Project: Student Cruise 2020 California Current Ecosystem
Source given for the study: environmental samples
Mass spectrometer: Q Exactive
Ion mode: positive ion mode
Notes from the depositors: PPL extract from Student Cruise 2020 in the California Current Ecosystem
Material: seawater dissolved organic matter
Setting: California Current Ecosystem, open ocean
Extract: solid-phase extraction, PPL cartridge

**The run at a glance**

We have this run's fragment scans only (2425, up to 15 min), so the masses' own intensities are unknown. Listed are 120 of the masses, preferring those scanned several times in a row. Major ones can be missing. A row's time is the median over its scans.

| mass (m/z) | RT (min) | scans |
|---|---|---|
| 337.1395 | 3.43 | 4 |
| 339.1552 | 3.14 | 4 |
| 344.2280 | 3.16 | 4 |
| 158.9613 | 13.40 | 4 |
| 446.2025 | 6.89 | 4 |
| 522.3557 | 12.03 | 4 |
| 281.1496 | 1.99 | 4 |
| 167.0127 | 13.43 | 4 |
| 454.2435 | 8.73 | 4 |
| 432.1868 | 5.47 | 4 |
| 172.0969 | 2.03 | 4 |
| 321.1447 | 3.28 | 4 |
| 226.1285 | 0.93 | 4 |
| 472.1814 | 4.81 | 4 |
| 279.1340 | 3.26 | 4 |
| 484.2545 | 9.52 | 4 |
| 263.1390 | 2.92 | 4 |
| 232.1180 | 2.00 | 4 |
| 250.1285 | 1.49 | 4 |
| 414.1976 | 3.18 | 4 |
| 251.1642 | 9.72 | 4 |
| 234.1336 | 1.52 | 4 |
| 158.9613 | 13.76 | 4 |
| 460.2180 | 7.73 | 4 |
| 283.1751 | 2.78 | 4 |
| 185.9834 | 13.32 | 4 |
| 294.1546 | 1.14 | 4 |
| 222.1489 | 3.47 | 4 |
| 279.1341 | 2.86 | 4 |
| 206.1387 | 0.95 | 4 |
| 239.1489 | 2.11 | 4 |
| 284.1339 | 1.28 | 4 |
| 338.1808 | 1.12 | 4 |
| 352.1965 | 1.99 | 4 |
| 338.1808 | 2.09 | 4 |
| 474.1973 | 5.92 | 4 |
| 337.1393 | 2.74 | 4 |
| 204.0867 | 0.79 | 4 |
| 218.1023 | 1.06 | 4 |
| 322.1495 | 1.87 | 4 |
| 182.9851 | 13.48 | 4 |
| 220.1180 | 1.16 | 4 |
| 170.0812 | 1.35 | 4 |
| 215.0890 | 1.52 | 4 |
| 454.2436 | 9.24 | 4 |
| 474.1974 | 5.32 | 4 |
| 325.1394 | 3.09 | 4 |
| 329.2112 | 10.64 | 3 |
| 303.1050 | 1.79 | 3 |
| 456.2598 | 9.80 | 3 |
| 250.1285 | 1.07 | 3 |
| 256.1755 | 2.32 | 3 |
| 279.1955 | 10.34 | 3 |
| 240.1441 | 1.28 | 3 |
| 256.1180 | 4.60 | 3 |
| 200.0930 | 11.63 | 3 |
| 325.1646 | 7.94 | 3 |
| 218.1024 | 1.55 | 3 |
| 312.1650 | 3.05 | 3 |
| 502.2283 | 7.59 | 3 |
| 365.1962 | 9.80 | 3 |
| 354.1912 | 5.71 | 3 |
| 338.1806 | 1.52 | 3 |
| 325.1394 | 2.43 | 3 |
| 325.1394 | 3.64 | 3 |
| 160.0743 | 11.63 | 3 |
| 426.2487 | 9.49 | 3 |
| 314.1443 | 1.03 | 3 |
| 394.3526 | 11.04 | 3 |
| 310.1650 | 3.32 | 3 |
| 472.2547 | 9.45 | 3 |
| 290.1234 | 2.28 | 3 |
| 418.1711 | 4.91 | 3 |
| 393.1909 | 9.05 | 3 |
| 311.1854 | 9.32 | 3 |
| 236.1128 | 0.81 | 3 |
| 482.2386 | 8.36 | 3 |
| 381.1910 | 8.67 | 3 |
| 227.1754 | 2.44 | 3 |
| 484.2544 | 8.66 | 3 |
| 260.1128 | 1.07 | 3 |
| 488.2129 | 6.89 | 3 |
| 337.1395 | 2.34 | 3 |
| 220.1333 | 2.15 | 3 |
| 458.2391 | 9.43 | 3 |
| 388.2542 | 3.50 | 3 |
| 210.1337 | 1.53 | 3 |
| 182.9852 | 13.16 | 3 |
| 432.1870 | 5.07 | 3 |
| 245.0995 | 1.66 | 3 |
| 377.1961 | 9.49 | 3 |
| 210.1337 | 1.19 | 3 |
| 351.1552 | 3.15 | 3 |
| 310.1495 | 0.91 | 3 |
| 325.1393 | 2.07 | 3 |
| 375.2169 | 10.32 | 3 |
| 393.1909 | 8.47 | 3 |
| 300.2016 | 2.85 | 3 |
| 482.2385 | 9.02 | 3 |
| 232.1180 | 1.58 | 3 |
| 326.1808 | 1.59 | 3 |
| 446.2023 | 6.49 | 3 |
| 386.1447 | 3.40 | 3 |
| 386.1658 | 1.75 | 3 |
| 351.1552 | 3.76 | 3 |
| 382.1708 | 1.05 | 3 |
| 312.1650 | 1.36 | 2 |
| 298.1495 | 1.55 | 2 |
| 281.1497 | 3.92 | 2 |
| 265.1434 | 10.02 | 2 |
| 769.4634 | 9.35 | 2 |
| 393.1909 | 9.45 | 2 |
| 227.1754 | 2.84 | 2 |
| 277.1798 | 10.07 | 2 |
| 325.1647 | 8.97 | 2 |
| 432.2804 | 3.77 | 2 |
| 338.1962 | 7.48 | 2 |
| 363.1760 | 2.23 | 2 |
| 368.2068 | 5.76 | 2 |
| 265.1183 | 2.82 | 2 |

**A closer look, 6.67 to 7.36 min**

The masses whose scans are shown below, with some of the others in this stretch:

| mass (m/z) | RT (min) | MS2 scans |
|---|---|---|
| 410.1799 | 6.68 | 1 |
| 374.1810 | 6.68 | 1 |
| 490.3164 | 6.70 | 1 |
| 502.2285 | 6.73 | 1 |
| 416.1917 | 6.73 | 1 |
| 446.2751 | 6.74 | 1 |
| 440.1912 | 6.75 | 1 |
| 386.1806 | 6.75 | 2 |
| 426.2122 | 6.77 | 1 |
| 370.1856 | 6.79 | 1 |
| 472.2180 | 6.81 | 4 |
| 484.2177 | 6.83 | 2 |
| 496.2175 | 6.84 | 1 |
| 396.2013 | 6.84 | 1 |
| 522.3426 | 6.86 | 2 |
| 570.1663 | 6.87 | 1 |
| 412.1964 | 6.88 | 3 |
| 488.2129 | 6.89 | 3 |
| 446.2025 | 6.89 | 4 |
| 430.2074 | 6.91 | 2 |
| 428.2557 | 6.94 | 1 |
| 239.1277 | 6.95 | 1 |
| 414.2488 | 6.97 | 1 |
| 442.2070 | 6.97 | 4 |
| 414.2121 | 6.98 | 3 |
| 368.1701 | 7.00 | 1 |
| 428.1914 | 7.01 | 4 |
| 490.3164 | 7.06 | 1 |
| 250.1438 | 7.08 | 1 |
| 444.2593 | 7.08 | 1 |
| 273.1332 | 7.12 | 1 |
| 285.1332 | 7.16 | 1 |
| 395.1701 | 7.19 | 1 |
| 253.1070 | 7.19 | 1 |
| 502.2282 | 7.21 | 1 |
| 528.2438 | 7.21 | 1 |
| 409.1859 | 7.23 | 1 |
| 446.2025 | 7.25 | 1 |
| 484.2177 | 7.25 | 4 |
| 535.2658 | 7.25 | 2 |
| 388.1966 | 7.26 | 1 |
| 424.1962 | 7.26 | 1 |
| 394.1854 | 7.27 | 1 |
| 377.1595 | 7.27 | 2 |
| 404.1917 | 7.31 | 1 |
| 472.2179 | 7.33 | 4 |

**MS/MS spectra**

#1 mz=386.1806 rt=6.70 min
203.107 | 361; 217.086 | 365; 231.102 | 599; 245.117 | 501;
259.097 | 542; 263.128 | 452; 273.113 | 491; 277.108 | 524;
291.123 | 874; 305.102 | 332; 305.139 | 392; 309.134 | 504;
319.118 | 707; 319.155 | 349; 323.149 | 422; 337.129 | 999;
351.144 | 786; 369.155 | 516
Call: Composition C18H28NO8+; not identified further. Confidence 1.00.
Annotated peaks:
  203.107: C13H15O2+
  245.117: C15H17O3+
  259.097: C15H15O4+
  263.128: C15H19O4+
  273.113: C16H17O4+
  277.108: C15H17O5+
  291.123: C16H19O5+
  305.102: C16H17O6+
  305.139: C17H21O5+
  309.134: C16H21O6+ (loss of C2H7NO2)
  319.118: C17H19O6+
  323.149: C17H23O6+ (loss of CH5NO2)
  337.129: C17H21O7+
  351.144: C18H23O7+ (loss of H2O + NH3)
  369.155: C18H25O8+ (loss of NH3)

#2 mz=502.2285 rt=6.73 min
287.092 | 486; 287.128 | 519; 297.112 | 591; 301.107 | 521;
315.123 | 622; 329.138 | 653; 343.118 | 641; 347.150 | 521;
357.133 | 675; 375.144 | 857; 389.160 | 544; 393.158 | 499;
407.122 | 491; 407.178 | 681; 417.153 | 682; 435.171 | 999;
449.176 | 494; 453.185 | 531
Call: Reads as calcium adduct ion (CaC18H39N4O8Na+). Confidence 0.50.

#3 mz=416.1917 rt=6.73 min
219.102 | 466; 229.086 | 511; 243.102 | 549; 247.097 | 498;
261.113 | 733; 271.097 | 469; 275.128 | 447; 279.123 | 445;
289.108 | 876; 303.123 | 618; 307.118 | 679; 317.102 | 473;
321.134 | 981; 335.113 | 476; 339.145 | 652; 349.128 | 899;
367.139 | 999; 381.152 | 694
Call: C19H30NO9+; most likely C19H26O9 as [M+NH4]+. No structure assigned. Confidence 0.98.
Annotated peaks:
  219.102: C13H15O3+
  271.097: C16H15O4+
  275.128: C16H19O4+
  279.123: C15H19O5+
  289.108: C16H17O5+
  303.123: C17H19O5+
  307.118: C16H19O6+
  317.102: C17H17O6+
  321.134: C17H21O6+
  335.113: C17H19O7+
  339.145: C17H23O7+ (loss of C2H7NO2)
  349.128: C18H21O7+
  367.139: C18H23O8+

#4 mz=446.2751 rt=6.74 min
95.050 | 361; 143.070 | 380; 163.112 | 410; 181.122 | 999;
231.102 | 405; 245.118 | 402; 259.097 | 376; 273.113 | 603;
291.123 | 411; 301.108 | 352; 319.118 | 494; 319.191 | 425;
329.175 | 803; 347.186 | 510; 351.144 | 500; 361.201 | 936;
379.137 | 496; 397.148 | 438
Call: C22H40NO8+; most likely C22H36O8 as [M+NH4]+. No structure assigned. Confidence 0.94.
Annotated peaks:
  95.050: C6H7O+
  143.070: C7H11O3+
  163.112: C11H15O+
  181.122: C11H17O2+
  231.102: C14H15O3+
  245.118: C15H17O3+
  319.191: C19H27O4+
  329.175: C20H25O4+
  347.186: C20H27O5+
  361.201: C21H29O5+

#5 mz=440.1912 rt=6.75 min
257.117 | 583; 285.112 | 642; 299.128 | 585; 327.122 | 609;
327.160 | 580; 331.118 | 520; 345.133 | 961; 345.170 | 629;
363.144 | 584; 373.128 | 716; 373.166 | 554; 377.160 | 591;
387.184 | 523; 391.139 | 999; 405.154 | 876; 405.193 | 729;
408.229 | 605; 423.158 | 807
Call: Composition C21H30NO9+; not identified further. Confidence 0.99.
Annotated peaks:
  257.117: C16H17O3+
  299.128: C18H19O4+
  327.122: C19H19O5+
  327.160: C20H23O4+
  331.118: C18H19O6+
  345.133: C19H21O6+
  345.170: C20H25O5+ (loss of CH5NO4)
  363.144: C19H23O7+ (loss of C2H7NO2)
  373.128: C20H21O7+
  377.160: C20H25O7+ (loss of CH5NO2)
  391.139: C20H23O8+
  405.154: C21H25O8+ (loss of H2O + NH3)

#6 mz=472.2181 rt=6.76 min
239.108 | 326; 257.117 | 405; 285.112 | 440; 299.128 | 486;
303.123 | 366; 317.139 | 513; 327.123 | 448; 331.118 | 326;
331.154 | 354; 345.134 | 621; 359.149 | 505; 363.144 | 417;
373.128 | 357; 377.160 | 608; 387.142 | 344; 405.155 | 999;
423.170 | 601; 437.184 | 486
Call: C22H34NO10+; most likely C22H30O10 as [M+NH4]+. No structure assigned. Confidence 0.96.
Annotated peaks:
  239.108: C16H15O2+
  257.117: C16H17O3+
  327.123: C19H19O5+
  331.154: C19H23O5+
  345.134: C19H21O6+
  359.149: C20H23O6+
  363.144: C19H23O7+
  373.128: C20H21O7+
  377.160: C20H25O7+
  405.155: C21H25O8+

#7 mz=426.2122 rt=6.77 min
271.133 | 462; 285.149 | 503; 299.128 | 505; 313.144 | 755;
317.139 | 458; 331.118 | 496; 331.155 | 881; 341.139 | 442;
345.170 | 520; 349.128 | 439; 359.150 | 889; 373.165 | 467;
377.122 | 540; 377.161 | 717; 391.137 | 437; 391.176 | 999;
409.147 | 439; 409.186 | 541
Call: C21H32NO8+; most likely C21H28O8 as [M+NH4]+. No structure assigned. Confidence 0.97.
Annotated peaks:
  285.149: C18H21O3+
  299.128: C18H19O4+
  313.144: C19H21O4+
  317.139: C18H21O5+
  331.118: C18H19O6+
  331.155: C19H23O5+
  341.139: C20H21O5+
  345.170: C20H25O5+
  349.128: C18H21O7+
  359.150: C20H23O6+
  373.165: C21H25O6+ (loss of 2 H2O + NH3)
  377.161: C20H25O7+
  391.176: C21H27O7+ (loss of H2O + NH3)
  409.186: C21H29O8+ (loss of NH3)

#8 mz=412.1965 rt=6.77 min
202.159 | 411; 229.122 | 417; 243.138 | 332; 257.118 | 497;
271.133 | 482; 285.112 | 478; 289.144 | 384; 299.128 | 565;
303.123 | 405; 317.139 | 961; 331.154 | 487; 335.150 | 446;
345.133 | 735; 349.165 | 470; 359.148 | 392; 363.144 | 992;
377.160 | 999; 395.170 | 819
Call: Composition C20H30NO8+; not identified further. Confidence 1.00.
Annotated peaks:
  202.159: C14H20N+
  229.122: C15H17O2+
  243.138: C16H19O2+
  271.133: C17H19O3+
  285.112: C17H17O4+
  289.144: C17H21O4+
  299.128: C18H19O4+
  303.123: C17H19O5+
  317.139: C18H21O5+
  331.154: C19H23O5+
  335.150: C18H23O6+ (loss of C2H7NO2)
  345.133: C19H21O6+
  349.165: C19H25O6+ (loss of CH5NO2)
  359.148: C20H23O6+ (loss of 2 H2O + NH3)
  363.144: C19H23O7+
  377.160: C20H25O7+ (loss of H2O + NH3)
  395.170: C20H27O8+ (loss of NH3)

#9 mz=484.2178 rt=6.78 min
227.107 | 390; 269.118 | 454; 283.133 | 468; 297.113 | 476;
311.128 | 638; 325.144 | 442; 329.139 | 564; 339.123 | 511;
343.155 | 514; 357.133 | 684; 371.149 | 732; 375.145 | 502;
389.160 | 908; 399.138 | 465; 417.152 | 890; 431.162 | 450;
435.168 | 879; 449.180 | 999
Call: C23H34NO10+; most likely C23H30O10 as [M+NH4]+. No structure assigned. Confidence 0.97.
Annotated peaks:
  227.107: C15H15O2+
  325.144: C20H21O4+
  339.123: C20H19O5+
  343.155: C20H23O5+
  357.133: C20H21O6+
  371.149: C21H23O6+
  375.145: C20H23O7+
  389.160: C21H25O7+
  449.180: C23H29O9+ (loss of H2O + NH3)

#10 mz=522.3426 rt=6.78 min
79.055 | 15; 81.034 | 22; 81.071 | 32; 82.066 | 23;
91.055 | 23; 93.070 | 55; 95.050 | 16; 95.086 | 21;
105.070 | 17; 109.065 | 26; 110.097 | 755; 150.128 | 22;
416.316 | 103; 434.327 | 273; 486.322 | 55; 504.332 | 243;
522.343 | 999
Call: Composition C29H48NO7+; not identified further. Confidence 0.99.
Annotated peaks:
  81.071: C6H9+
  93.070: C7H9+
  110.097: C7H12N+
  416.316: C26H42NO3+
  434.327: C26H44NO4+ (loss of C3H4O3)
  486.322: C29H44NO5+ (loss of 2 H2O)
  504.332: C29H46NO6+ (loss of H2O)
  522.343: C29H48NO7+ precursor

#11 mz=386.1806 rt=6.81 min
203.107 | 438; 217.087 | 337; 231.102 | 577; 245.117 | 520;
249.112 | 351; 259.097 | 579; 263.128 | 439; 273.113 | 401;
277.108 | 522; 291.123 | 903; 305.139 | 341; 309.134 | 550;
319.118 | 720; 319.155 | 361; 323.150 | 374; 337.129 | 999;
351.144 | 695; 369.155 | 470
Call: C18H28NO8+; most likely C18H24O8 as [M+NH4]+. No structure assigned. Confidence 0.98.
Annotated peaks:
  203.107: C13H15O2+
  245.117: C15H17O3+
  249.112: C14H17O4+
  259.097: C15H15O4+
  263.128: C15H19O4+
  273.113: C16H17O4+
  277.108: C15H17O5+
  291.123: C16H19O5+
  305.139: C17H21O5+
  309.134: C16H21O6+ (loss of C2H7NO2)
  319.118: C17H19O6+
  323.150: C17H23O6+ (loss of CH5NO2)
  337.129: C17H21O7+
  351.144: C18H23O7+ (loss of H2O + NH3)
  369.155: C18H25O8+ (loss of NH3)

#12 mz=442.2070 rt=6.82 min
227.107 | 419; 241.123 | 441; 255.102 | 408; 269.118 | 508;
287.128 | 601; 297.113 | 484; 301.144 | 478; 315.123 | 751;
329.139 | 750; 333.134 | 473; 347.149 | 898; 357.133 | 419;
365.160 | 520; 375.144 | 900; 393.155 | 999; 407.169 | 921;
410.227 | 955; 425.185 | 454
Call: C21H32NO9+; most likely C21H28O9 as [M+NH4]+. No structure assigned. Confidence 0.97.
Annotated peaks:
  227.107: C15H15O2+
  241.123: C16H17O2+
  297.113: C18H17O4+
  301.144: C18H21O4+
  315.123: C18H19O5+
  329.139: C19H21O5+
  333.134: C18H21O6+
  347.149: C19H23O6+
  357.133: C20H21O6+
  365.160: C19H25O7+ (loss of C2H7NO2)
  375.144: C20H23O7+
  393.155: C20H25O8+
  407.169: C21H27O8+ (loss of H2O + NH3)

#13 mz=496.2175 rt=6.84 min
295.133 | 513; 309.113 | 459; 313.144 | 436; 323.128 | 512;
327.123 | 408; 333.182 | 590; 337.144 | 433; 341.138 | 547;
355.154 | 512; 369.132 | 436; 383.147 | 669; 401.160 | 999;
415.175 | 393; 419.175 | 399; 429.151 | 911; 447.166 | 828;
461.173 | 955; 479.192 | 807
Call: C24H34NO10+; most likely C24H30O10 as [M+NH4]+. No structure assigned. Confidence 0.95.
Annotated peaks:
  313.144: C19H21O4+
  337.144: C21H21O4+
  355.154: C21H23O5+
  369.132: C21H21O6+
  401.160: C22H25O7+
  415.175: C23H27O7+
  447.166: C23H27O9+
  479.192: C24H31O10+ (loss of NH3)

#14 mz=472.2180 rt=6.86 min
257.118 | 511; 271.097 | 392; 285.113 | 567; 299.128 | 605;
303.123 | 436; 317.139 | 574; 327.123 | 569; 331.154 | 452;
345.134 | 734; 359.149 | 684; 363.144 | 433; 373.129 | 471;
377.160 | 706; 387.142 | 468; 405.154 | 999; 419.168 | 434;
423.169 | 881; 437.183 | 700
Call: C22H34NO10+; most likely C22H30O10 as [M+NH4]+. No structure assigned. Confidence 0.97.
Annotated peaks:
  257.118: C16H17O3+
  327.123: C19H19O5+
  331.154: C19H23O5+
  345.134: C19H21O6+
  359.149: C20H23O6+
  363.144: C19H23O7+
  373.129: C20H21O7+
  377.160: C20H25O7+
  405.154: C21H25O8+

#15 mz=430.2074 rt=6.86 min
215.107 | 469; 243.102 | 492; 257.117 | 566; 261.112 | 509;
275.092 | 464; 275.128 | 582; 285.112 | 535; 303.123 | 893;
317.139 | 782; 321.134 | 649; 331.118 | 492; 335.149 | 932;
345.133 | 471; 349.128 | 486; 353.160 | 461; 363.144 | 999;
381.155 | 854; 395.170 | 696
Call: C20H32NO9+; most likely C20H28O9 as [M+NH4]+. No structure assigned. Confidence 0.98.
Annotated peaks:
  215.107: C14H15O2+
  285.112: C17H17O4+
  303.123: C17H19O5+
  317.139: C18H21O5+
  321.134: C17H21O6+
  331.118: C18H19O6+
  335.149: C18H23O6+
  345.133: C19H21O6+
  349.128: C18H21O7+
  353.160: C18H25O7+ (loss of C2H7NO2)
  363.144: C19H23O7+
  381.155: C19H25O8+
  395.170: C20H27O8+ (loss of H2O + NH3)

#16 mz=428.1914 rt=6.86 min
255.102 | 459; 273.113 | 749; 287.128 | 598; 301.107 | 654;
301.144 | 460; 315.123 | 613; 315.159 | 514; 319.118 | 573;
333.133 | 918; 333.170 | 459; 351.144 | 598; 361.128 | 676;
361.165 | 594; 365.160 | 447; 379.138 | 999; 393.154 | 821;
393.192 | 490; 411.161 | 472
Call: C20H30NO9+; most likely C20H26O9 as [M+NH4]+. No structure assigned. Confidence 0.98.
Annotated peaks:
  287.128: C17H19O4+
  301.107: C17H17O5+
  301.144: C18H21O4+
  315.123: C18H19O5+
  315.159: C19H23O4+
  319.118: C17H19O6+
  333.133: C18H21O6+
  333.170: C19H25O5+ (loss of CH5NO4)
  351.144: C18H23O7+ (loss of C2H7NO2)
  361.128: C19H21O7+
  365.160: C19H25O7+ (loss of CH5NO2)
  379.138: C19H23O8+
  393.154: C20H25O8+ (loss of H2O + NH3)

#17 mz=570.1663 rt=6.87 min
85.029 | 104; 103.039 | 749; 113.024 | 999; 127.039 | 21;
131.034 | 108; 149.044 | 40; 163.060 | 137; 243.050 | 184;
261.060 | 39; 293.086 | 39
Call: Composition C21H32NO17+; not identified further. Confidence 0.92. Likely class: Carboxylic acids and derivatives.
Annotated peaks:
  85.029: C4H5O2+
  103.039: C4H7O3+
  113.024: C5H5O3+
  131.034: C5H7O4+
  149.044: C5H9O5+
  163.060: C6H11O5+
  243.050: C10H11O7+

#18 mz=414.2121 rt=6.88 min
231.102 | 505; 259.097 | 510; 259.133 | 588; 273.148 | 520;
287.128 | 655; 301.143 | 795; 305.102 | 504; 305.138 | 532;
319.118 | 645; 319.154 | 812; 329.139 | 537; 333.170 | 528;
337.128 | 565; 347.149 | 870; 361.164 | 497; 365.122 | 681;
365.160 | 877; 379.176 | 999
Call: C20H32NO8+; most likely C20H28O8 as [M+NH4]+. No structure assigned. Confidence 0.99.
Annotated peaks:
  273.148: C17H21O3+
  287.128: C17H19O4+
  301.143: C18H21O4+
  305.138: C17H21O5+
  319.118: C17H19O6+
  319.154: C18H23O5+
  329.139: C19H21O5+
  333.170: C19H25O5+
  337.128: C17H21O7+
  347.149: C19H23O6+
  361.164: C20H25O6+ (loss of 2 H2O + NH3)
  365.160: C19H25O7+
  379.176: C20H27O7+ (loss of H2O + NH3)

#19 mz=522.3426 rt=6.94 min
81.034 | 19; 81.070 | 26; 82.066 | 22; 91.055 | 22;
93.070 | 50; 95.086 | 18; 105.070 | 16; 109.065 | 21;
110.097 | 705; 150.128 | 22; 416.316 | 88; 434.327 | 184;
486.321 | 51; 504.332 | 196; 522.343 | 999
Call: Composition C29H48NO7+; not identified further. Confidence 0.99.
Annotated peaks:
  93.070: C7H9+
  110.097: C7H12N+
  416.316: C26H42NO3+
  434.327: C26H44NO4+ (loss of C3H4O3)
  486.321: C29H44NO5+ (loss of 2 H2O)
  504.332: C29H46NO6+ (loss of H2O)
  522.343: C29H48NO7+ precursor

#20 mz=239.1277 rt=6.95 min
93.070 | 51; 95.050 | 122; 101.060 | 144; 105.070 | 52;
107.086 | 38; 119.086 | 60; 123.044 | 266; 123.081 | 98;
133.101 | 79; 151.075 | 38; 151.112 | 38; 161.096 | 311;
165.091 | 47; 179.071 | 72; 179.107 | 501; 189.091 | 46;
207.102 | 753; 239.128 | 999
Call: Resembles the [M+H]+ spectrum of Methyl jasmonate (CCC=CCC1C(=O)CCC1CC(=O)OC, m/z 225.1485); the precursor differs by +O -H2. That gives C13H18O4 ([M+H]+). The formula is firmer than the structure.
Annotated peaks:
  93.070: C7H9+
  95.050: C6H7O+
  105.070: C8H9+
  107.086: C8H11+
  119.086: C9H11+
  123.044: C7H7O2+
  123.081: C8H11O+
  133.101: C10H13+
  151.075: C9H11O2+ (loss of C4H8O2)
  151.112: C10H15O+ (loss of C3H4O3)
  161.096: C11H13O+ (loss of C2H6O3)
  165.091: C10H13O2+ (loss of C3H6O2)
  179.071: C10H11O3+ (loss of C3H8O)
  179.107: C11H15O2+ (loss of C2H4O2)
  189.091: C12H13O2+
  207.102: C12H15O3+ (loss of CH4O)
  239.128: C13H19O4+ precursor

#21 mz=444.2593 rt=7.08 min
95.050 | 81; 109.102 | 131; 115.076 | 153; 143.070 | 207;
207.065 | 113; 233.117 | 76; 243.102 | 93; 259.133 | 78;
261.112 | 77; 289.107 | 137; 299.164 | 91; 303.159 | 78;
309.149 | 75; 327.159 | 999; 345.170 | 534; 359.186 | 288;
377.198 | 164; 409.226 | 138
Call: C22H38NO8+; most likely C22H34O8 as [M+NH4]+. No structure assigned. Confidence 0.98.
Annotated peaks:
  95.050: C6H7O+
  109.102: C8H13+
  115.076: C6H11O2+
  143.070: C7H11O3+
  207.065: C11H11O4+
  233.117: C14H17O3+
  243.102: C15H15O3+
  299.164: C19H23O3+
  327.159: C20H23O4+
  345.170: C20H25O5+
  359.186: C21H27O5+
  377.198: C21H29O6+

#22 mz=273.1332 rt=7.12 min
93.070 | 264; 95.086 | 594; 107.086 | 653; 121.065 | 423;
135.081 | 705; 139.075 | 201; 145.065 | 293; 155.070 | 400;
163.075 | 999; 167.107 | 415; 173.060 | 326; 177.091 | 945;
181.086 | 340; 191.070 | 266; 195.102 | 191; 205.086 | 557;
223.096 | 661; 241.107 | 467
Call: C13H21O6+; most likely C13H20O6 as [M+H]+. No structure assigned. Confidence 0.98.
Annotated peaks:
  93.070: C7H9+
  95.086: C7H11+
  107.086: C8H11+
  121.065: C8H9O+
  135.081: C9H11O+
  139.075: C8H11O2+
  145.065: C10H9O+
  155.070: C8H11O3+
  163.075: C10H11O2+
  167.107: C10H15O2+
  173.060: C11H9O2+
  177.091: C11H13O2+
  181.086: C10H13O3+ (loss of C3H8O3)
  191.070: C11H11O3+
  195.102: C11H15O3+ (loss of C2H6O3)
  205.086: C12H13O3+
  223.096: C12H15O4+
  241.107: C12H17O5+ (loss of CH4O)

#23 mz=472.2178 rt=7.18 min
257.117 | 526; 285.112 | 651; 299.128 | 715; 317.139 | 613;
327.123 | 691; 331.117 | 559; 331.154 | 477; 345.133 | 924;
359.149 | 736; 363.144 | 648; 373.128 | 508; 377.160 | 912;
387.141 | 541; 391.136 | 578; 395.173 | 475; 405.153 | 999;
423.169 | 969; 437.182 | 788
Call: C22H34NO10+; most likely C22H30O10 as [M+NH4]+. No structure assigned. Confidence 0.97.
Annotated peaks:
  257.117: C16H17O3+
  327.123: C19H19O5+
  331.154: C19H23O5+
  345.133: C19H21O6+
  359.149: C20H23O6+
  363.144: C19H23O7+
  373.128: C20H21O7+
  377.160: C20H25O7+
  405.153: C21H25O8+
  437.182: C22H29O9+ (loss of H2O + NH3)

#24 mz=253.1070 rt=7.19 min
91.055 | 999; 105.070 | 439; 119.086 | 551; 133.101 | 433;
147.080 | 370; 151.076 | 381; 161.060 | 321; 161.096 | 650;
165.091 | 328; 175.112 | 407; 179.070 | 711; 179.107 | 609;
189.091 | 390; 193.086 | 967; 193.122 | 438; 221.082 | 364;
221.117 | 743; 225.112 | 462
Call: Composition C13H17O5+; not identified further. Confidence 0.99.
Annotated peaks:
  91.055: C7H7+
  105.070: C8H9+
  119.086: C9H11+
  133.101: C10H13+
  147.080: C10H11O+
  151.076: C9H11O2+
  161.060: C10H9O2+ (loss of C3H8O3)
  161.096: C11H13O+ (loss of C2H4O4)
  165.091: C10H13O2+ (loss of C3H4O3)
  175.112: C12H15O+ (loss of CH2O4)
  179.070: C10H11O3+ (loss of C3H6O2)
  179.107: C11H15O2+ (loss of C2H2O3)
  189.091: C12H13O2+ (loss of CH2O2 + H2O)
  193.086: C11H13O3+ (loss of C2H4O2)
  221.082: C12H13O4+ (loss of CH4O)
  225.112: C12H17O4+ (loss of CO)

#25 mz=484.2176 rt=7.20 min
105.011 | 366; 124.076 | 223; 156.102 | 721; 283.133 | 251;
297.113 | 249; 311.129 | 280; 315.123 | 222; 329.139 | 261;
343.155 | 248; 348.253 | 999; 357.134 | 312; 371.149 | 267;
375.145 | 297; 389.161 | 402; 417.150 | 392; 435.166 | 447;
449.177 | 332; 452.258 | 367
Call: Composition C23H34NO10+; not identified further. Confidence 0.99.
Annotated peaks:
  156.102: C8H14NO2+
  343.155: C20H23O5+
  357.134: C20H21O6+
  371.149: C21H23O6+
  375.145: C20H23O7+
  389.161: C21H25O7+
  435.166: C22H27O9+

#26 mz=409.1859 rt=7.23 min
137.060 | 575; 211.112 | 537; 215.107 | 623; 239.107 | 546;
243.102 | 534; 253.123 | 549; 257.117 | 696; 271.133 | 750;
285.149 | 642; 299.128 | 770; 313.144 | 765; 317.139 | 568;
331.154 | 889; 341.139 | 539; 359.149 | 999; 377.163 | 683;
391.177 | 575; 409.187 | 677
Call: Composition C21H29O8+; not identified further. Confidence 1.00.
Annotated peaks:
  137.060: C8H9O2+
  211.112: C15H15O+
  215.107: C14H15O2+
  243.102: C15H15O3+
  257.117: C16H17O3+
  271.133: C17H19O3+
  285.149: C18H21O3+
  299.128: C18H19O4+
  313.144: C19H21O4+
  317.139: C18H21O5+ (loss of C3H8O3)
  331.154: C19H23O5+ (loss of C2H6O3)
  341.139: C20H21O5+
  359.149: C20H23O6+
  391.177: C21H27O7+ (loss of H2O)
  409.187: C21H29O8+ precursor

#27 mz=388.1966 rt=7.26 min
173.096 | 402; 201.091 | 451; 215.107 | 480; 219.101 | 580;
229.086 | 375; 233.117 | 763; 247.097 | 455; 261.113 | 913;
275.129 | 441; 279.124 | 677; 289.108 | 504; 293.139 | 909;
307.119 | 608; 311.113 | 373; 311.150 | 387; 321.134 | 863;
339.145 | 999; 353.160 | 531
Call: C18H30NO8+; most likely C18H26O8 as [M+NH4]+. No structure assigned. Confidence 0.99.
Annotated peaks:
  173.096: C12H13O+
  201.091: C13H13O2+
  261.113: C15H17O4+
  275.129: C16H19O4+
  279.124: C15H19O5+
  289.108: C16H17O5+
  293.139: C16H21O5+
  307.119: C16H19O6+
  311.113: C15H19O7+
  311.150: C16H23O6+ (loss of C2H7NO2)
  321.134: C17H21O6+
  339.145: C17H23O7+
  353.160: C18H25O7+ (loss of H2O + NH3)

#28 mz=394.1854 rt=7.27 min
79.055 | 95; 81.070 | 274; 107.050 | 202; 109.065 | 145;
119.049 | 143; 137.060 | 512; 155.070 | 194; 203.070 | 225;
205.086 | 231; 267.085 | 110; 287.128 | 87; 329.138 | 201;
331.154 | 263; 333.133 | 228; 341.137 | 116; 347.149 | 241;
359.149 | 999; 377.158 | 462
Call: C20H28NO7+; most likely C20H24O7 as [M+NH4]+. No structure assigned. Confidence 0.98.
Annotated peaks:
  79.055: C6H7+
  81.070: C6H9+
  107.050: C7H7O+
  109.065: C7H9O+
  119.049: C8H7O+
  137.060: C8H9O2+
  155.070: C8H11O3+
  203.070: C12H11O3+
  205.086: C12H13O3+
  287.128: C17H19O4+
  329.138: C19H21O5+
  331.154: C19H23O5+ (loss of CH5NO2)
  333.133: C18H21O6+ (loss of C2H7NO)
  347.149: C19H23O6+ (loss of CH5NO)
  359.149: C20H23O6+ (loss of H2O + NH3)

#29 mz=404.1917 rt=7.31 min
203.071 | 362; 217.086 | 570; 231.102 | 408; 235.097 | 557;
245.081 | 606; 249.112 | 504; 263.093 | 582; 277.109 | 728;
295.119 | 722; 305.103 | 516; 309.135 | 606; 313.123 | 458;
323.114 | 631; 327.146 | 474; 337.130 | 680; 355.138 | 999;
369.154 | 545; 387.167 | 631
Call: C18H30NO9+; most likely C18H26O9 as [M+NH4]+. No structure assigned. Confidence 0.96.
Annotated peaks:
  203.071: C12H11O3+
  217.086: C13H13O3+
  277.109: C15H17O5+
  295.119: C15H19O6+
  305.103: C16H17O6+
  309.135: C16H21O6+
  323.114: C16H19O7+
  337.130: C17H21O7+
  355.138: C17H23O8+
  369.154: C18H25O8+ (loss of H2O + NH3)

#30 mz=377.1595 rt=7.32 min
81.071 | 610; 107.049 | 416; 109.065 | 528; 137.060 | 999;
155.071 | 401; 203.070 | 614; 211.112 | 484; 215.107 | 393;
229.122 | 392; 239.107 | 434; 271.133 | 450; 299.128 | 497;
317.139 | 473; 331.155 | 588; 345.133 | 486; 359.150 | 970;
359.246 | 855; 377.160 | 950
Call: Appears at about the same time as scan 28, and together they fit one molecule, C20H24O7, as [M+NH4]+ there and [M+H]+ here. So this ion is probably C20H25O7+.
Annotated peaks:
  81.071: C6H9+
  107.049: C7H7O+
  109.065: C7H9O+
  137.060: C8H9O2+
  155.071: C8H11O3+
  203.070: C12H11O3+
  211.112: C15H15O+
  215.107: C14H15O2+
  229.122: C15H17O2+
  239.107: C16H15O2+
  271.133: C17H19O3+
  299.128: C18H19O4+ (loss of C2H6O3)
  317.139: C18H21O5+ (loss of C2H4O2)
  331.155: C19H23O5+ (loss of CH2O2)
  345.133: C19H21O6+ (loss of CH4O)
  359.150: C20H23O6+ (loss of H2O)
  377.160: C20H25O7+ precursor

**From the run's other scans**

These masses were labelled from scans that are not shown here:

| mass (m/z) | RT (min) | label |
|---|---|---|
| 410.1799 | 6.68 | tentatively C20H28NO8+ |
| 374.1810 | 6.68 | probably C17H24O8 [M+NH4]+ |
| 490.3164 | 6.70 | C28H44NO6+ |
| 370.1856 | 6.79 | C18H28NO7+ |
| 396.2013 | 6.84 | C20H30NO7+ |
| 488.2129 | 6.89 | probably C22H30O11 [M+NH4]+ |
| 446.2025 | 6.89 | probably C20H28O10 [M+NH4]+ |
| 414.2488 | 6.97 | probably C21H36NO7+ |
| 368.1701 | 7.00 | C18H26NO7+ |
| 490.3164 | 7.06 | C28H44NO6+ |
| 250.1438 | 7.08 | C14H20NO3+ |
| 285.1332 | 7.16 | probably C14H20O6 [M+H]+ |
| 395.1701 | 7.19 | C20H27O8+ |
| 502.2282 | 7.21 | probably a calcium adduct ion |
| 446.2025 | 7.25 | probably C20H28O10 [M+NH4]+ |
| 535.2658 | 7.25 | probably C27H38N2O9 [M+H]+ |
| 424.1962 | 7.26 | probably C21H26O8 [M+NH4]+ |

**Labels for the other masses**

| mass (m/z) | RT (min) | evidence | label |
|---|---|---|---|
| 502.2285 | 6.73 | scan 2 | probably a calcium adduct ion |
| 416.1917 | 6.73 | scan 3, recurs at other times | probably C19H26O9 [M+NH4]+ (perhaps background, or a peak's tail) |
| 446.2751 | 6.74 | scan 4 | probably C22H36O8 [M+NH4]+ |
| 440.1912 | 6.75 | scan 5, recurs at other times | C21H30NO9+ (perhaps background, or a peak's tail) |
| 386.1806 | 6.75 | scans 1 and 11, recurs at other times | probably C18H24O8 [M+NH4]+ (perhaps background, or a peak's tail) |
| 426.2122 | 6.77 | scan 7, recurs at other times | probably C21H28O8 [M+NH4]+ (perhaps background, or a peak's tail) |
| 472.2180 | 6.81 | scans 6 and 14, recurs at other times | probably C22H30O10 [M+NH4]+ (perhaps background, or a peak's tail) |
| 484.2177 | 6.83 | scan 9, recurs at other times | probably C23H30O10 [M+NH4]+ (perhaps background, or a peak's tail) |
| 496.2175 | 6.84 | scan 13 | probably C24H30O10 [M+NH4]+ |
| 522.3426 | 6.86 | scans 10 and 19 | C29H48NO7+ |
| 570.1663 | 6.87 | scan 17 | C21H32NO17+ |
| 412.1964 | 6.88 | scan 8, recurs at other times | C20H30NO8+ (perhaps background, or a peak's tail) |
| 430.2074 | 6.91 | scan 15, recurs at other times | probably C20H28O9 [M+NH4]+ (perhaps background, or a peak's tail) |
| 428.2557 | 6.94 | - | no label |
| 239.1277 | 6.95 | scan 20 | probably C13H18O4 [M+H]+ |
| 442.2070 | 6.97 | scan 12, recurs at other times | probably C21H28O9 [M+NH4]+ (perhaps background, or a peak's tail) |
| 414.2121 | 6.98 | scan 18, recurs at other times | probably C20H28O8 [M+NH4]+ (perhaps background, or a peak's tail) |
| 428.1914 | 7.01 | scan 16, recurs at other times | probably C20H26O9 [M+NH4]+ (perhaps background, or a peak's tail) |
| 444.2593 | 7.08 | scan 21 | probably C22H34O8 [M+NH4]+ |
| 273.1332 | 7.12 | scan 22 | probably C13H20O6 [M+H]+ |
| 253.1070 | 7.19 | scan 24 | C13H17O5+ |
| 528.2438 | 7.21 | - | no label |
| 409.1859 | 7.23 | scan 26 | C21H29O8+ |
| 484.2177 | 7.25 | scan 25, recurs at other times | C23H34NO10+ (perhaps background, or a peak's tail) |
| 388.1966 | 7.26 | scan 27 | probably C18H26O8 [M+NH4]+ |
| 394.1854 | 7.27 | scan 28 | probably C20H24O7 [M+NH4]+ |
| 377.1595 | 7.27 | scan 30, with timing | probably [M+H]+ of the molecule that gives 394.1854 (C20H24O7) |
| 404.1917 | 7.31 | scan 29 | probably C18H26O9 [M+NH4]+ |
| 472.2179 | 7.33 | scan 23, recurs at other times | probably C22H30O10 [M+NH4]+ (perhaps background, or a peak's tail) |

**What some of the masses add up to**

- At 7.27 min, 2 masses probably come from one molecule, C20H24O7: 394.1854 [M+NH4]+ and 377.1595 [M+H]+.